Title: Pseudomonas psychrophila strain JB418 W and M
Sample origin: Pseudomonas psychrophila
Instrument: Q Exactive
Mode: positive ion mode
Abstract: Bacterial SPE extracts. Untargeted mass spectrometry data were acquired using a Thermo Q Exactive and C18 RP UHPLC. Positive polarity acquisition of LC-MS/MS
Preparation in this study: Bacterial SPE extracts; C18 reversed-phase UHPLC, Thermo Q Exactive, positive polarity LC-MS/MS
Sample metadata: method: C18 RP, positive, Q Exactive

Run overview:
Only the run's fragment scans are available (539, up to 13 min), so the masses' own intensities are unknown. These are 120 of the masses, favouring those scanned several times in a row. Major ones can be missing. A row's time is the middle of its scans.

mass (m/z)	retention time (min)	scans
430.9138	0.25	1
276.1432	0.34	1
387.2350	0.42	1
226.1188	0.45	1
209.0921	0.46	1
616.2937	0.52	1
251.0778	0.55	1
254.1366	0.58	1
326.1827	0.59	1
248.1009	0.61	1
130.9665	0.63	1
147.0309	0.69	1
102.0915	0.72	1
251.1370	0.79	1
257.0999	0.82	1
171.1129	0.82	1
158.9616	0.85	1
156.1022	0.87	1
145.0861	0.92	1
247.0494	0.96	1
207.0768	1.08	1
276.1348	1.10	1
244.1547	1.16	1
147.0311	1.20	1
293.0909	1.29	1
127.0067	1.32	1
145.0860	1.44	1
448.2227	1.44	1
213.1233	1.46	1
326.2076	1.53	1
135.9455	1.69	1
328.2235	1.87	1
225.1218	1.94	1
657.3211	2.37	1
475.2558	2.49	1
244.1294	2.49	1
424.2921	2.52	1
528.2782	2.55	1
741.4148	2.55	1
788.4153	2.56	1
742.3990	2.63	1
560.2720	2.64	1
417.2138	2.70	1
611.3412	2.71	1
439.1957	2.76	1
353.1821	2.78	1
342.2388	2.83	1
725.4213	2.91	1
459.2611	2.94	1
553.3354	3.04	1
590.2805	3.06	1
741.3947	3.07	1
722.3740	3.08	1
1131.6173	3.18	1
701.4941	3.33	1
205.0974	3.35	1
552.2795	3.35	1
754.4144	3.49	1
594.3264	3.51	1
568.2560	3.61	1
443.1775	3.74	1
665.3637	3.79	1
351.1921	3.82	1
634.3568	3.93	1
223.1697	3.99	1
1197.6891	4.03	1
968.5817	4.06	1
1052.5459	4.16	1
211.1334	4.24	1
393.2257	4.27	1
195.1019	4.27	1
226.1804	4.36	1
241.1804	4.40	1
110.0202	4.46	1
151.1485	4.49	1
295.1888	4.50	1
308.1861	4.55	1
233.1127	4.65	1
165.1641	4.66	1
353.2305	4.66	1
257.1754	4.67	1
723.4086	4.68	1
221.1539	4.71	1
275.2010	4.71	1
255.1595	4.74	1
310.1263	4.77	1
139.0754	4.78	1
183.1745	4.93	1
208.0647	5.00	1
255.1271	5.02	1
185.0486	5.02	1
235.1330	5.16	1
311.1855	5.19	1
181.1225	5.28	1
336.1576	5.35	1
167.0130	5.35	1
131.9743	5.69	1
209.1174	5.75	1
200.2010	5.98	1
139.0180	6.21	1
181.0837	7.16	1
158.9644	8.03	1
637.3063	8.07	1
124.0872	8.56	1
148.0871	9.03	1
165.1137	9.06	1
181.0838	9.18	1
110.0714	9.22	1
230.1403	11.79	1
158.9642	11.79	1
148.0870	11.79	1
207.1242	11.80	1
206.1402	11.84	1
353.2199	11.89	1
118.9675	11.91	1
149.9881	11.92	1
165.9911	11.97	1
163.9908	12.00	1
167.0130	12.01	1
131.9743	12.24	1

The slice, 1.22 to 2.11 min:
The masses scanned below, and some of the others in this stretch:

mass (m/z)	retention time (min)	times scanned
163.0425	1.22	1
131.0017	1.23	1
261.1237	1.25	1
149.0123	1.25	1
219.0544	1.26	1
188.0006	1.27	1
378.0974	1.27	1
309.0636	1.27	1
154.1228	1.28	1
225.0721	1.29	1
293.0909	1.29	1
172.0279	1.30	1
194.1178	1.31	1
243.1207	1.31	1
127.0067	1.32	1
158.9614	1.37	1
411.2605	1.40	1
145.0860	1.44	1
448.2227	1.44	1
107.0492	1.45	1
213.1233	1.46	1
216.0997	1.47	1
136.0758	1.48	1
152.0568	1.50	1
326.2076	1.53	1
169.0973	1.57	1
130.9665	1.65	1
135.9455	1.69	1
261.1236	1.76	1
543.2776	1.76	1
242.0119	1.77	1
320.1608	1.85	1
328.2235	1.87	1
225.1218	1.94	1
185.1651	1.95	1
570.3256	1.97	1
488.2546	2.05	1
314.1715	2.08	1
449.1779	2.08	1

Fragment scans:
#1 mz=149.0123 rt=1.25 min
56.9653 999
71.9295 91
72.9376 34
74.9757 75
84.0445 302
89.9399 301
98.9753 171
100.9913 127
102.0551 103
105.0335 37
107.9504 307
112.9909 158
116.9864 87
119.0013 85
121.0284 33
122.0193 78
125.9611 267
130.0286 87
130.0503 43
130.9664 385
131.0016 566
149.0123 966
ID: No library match. No formula scored well. Neutral losses: H2O to 131.0016, 2 H2O to 112.9909, C3H9N to 89.9399. Low-mass fragments fit 84.0445 C4H6NO+. Commonly read as 84.0445 (glutamate or glutamine fragment), though other structures fit.

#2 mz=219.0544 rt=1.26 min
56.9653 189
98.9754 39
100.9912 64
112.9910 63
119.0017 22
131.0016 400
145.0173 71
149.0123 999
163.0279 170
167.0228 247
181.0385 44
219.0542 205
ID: Likely calcium adduct ion: CaC7H15O5+.

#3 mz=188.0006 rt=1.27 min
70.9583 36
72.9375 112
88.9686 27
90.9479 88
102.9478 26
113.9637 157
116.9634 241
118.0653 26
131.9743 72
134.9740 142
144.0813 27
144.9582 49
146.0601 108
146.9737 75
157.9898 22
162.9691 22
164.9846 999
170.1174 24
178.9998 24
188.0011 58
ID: Reads as inorganic or metal-containing ion.

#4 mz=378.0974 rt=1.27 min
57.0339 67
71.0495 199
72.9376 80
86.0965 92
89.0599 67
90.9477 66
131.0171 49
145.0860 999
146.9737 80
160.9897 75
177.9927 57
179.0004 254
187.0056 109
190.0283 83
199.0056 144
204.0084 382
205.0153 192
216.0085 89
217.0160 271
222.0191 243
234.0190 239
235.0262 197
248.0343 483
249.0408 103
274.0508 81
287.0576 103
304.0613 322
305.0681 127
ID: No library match. No formula scored well. Low-mass fragments fit 145.0860 C7H13O3+, 89.0599 C4H9O2+, 86.0965 C5H12N+, 71.0495 C4H7O+, 57.0339 C3H5O+.

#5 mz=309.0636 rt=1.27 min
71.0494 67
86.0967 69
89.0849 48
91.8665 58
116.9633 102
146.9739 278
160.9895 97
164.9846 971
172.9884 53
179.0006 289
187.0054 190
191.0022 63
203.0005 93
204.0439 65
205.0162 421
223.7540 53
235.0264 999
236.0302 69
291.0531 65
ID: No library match. Tentative formulas, best first: C13H14N2O5P+, score 0.81. Top candidate: [M+H]+ of C13H13N2O5P. Low-mass fragments fit 86.0967 C5H12N+, 71.0494 C4H7O+.

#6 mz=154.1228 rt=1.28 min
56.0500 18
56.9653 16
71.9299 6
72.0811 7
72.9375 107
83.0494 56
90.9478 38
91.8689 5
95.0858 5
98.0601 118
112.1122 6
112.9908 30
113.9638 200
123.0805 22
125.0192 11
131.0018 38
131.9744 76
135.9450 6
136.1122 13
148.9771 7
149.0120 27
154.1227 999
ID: Fragment formulas: 98.0601 C5H8NO+, 83.0494 C5H7O+. Ion C9H16NO+, likely [M+H]+ of C9H15NO; structure open.

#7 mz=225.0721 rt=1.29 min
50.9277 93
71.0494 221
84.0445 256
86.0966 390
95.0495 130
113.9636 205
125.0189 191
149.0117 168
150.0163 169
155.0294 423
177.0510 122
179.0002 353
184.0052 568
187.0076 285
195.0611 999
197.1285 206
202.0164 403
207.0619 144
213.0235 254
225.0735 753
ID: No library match. No formula scored well. Neutral losses: H2O to 207.0619, CH2O to 195.0611. Low-mass fragments fit 95.0495 C6H7O+, 71.0494 C4H7O+.

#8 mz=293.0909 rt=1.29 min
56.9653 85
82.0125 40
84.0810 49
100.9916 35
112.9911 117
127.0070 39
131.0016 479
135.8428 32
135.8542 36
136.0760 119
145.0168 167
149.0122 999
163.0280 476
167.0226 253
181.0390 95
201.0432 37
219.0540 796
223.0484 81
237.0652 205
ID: Reads as metal adduct ion.

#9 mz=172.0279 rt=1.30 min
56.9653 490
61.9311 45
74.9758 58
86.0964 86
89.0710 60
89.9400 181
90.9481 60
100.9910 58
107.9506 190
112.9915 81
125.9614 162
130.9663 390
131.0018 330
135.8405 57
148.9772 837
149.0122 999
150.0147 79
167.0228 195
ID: Reads as inorganic or metal-containing ion.

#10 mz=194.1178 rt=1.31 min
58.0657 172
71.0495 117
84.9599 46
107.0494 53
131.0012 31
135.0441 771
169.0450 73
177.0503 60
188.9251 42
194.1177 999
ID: Tentatively (4-carboxyphenyl)methyl-trimethylazanium, C[N+](C)(C)Cc1ccc(C(=O)O)cc1 (C11H16NO2, [M]+).
Chance of each structure for C11H16NO2 [M]+:
  (4-carboxyphenyl)methyl-trimethylazanium, C[N+](C)(C)Cc1ccc(C(=O)O)cc1 0.55
  (3-carboxyphenyl)methyl-trimethylazanium, C[N+](C)(C)Cc1cccc(C(=O)O)c1 0.06
  none of these 0.39

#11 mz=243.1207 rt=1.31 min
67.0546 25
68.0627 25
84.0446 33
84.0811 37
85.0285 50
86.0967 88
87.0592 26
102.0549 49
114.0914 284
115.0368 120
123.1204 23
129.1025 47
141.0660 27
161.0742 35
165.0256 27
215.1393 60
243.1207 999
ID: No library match. No formula scored well. Low-mass fragments fit 114.0914 C6H12NO+, 86.0967 C5H12N+, 84.0811 C5H10N+, 84.0446 C4H6NO+, 67.0546 C5H7+. Commonly read as 86.0967 (leucine or isoleucine immonium), though other structures fit.

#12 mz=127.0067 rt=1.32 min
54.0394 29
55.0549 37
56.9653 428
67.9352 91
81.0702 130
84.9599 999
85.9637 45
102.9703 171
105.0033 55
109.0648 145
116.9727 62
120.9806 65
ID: Reads as inorganic or metal-containing ion.

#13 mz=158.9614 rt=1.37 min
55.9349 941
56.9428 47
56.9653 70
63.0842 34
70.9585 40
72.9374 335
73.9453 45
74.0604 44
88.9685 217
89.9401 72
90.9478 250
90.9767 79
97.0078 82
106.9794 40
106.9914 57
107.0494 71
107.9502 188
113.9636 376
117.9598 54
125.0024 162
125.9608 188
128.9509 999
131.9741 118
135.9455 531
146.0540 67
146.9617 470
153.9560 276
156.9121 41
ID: Reads as salt cluster ion.

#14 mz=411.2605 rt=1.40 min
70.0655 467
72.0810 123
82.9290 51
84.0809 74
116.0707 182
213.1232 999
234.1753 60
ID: Likely CC(C)C(N)C(=O)NC(C(=O)N1CCCC1C(=O)N1CCCC1C(=O)O)C(C)C or a close isomer (C20H34N4O5, [M+H]+). Class: Polypeptides.

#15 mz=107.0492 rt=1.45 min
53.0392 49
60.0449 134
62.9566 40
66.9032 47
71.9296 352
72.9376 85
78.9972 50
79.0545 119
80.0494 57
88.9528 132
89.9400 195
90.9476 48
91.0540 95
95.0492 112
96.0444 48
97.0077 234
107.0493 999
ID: Tentative composition C7H7O+.

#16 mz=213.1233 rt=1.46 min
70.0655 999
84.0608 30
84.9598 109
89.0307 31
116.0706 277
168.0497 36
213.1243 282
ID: Fragment formulas: 116.0706 C5H10NO2+, 70.0655 C4H8N+. Tentatively Pro-Pro, O=C(O)C1CCCN1C(=O)C1CCCN1 or a related isomer (C10H16N2O3, [M+H]+). Class: Carboxylic acids and derivatives.

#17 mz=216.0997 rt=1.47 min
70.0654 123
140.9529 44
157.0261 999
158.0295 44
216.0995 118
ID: Fragment formulas: 157.0261 C8H6NaO2+, 70.0654 C4H8N+. Ion C11H15NNaO2+, likely [M+Na]+ of C11H15NO2; structure open.

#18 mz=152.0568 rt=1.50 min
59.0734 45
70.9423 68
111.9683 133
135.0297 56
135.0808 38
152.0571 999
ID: Tentative composition C5H6N5O+. A better scan would help confirm this.

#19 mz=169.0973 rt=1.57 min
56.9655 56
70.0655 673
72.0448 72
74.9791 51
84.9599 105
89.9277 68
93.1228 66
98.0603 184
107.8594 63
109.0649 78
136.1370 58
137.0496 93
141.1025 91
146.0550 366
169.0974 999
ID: Ion C8H13N2O2+, likely [M+H]+ of C8H12N2O2; structure open. A better scan would help confirm this.

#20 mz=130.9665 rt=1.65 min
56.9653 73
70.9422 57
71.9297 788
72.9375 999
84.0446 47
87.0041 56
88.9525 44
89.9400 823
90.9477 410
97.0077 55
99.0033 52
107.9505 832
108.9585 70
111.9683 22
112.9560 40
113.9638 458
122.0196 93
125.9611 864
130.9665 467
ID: Reads as inorganic or metal-containing ion.

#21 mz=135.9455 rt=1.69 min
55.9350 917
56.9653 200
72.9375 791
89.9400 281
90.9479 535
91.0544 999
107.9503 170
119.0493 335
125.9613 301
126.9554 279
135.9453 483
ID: Reads as inorganic or metal-containing ion.

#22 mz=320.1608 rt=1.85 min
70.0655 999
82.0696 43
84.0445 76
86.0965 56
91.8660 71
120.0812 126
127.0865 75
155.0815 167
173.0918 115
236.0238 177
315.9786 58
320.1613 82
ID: Tentatively Pro-Gly-Phe, O=C(CNC(=O)C1CCCN1)NC(Cc1ccccc1)C(=O)O or a related isomer (C16H21N3O4, [M+H]+). Class: Polypeptides.

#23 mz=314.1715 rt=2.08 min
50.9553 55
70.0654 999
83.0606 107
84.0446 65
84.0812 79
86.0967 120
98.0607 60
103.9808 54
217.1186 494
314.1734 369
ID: Tentatively Pro-Pro-Thr, CC(O)C(NC(=O)C1CCCN1C(=O)C1CCCN1)C(=O)O or a related isomer (C14H23N3O5, [M+H]+). Class: Polypeptides. A better scan would help confirm this.

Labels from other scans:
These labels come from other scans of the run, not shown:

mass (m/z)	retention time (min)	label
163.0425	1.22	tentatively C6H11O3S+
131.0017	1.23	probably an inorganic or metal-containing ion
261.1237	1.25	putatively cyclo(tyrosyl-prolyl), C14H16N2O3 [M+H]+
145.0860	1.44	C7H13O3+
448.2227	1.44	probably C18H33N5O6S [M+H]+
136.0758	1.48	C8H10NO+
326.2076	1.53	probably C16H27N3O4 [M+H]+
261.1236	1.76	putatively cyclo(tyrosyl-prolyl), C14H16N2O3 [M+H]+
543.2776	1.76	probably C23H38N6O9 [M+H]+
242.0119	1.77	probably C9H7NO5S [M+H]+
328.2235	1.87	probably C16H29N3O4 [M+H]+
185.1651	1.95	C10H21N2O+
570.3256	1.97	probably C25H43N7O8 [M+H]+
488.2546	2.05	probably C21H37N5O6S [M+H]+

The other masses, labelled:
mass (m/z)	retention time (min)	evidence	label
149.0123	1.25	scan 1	unknown
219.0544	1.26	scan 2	probably a calcium adduct ion
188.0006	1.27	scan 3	probably an inorganic or metal-containing ion
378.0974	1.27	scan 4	unknown
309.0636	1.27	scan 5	unknown
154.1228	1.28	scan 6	probably C9H15NO [M+H]+
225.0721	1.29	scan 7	unknown
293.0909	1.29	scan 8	probably a metal adduct ion
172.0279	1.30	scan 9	probably an inorganic or metal-containing ion
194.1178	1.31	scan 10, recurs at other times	tentatively (4-carboxyphenyl)methyl-trimethylazanium, C11H16NO2 [M]+, usually a lab contaminant (perhaps background, or a peak's tail)
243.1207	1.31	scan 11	unknown
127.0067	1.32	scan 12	probably an inorganic or metal-containing ion
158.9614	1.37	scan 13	probably a salt cluster ion
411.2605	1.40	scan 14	likely CC(C)C(N)C(=O)NC(C(=O)N1CCCC1C(=O)N1CCCC1C(=O)O)C(C)C or an isomer, C20H34N4O5 [M+H]+
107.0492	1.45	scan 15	tentatively C7H7O+
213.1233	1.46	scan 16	tentatively Pro-Pro or an isomer, C10H16N2O3 [M+H]+
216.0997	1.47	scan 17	probably C11H15NO2 [M+Na]+
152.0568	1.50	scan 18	tentatively C5H6N5O+
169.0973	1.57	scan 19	probably C8H12N2O2 [M+H]+
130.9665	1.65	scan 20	probably an inorganic or metal-containing ion
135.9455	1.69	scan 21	probably an inorganic or metal-containing ion
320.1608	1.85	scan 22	tentatively Pro-Gly-Phe or an isomer, C16H21N3O4 [M+H]+
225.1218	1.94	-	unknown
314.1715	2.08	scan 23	tentatively Pro-Pro-Thr or an isomer, C14H23N3O5 [M+H]+
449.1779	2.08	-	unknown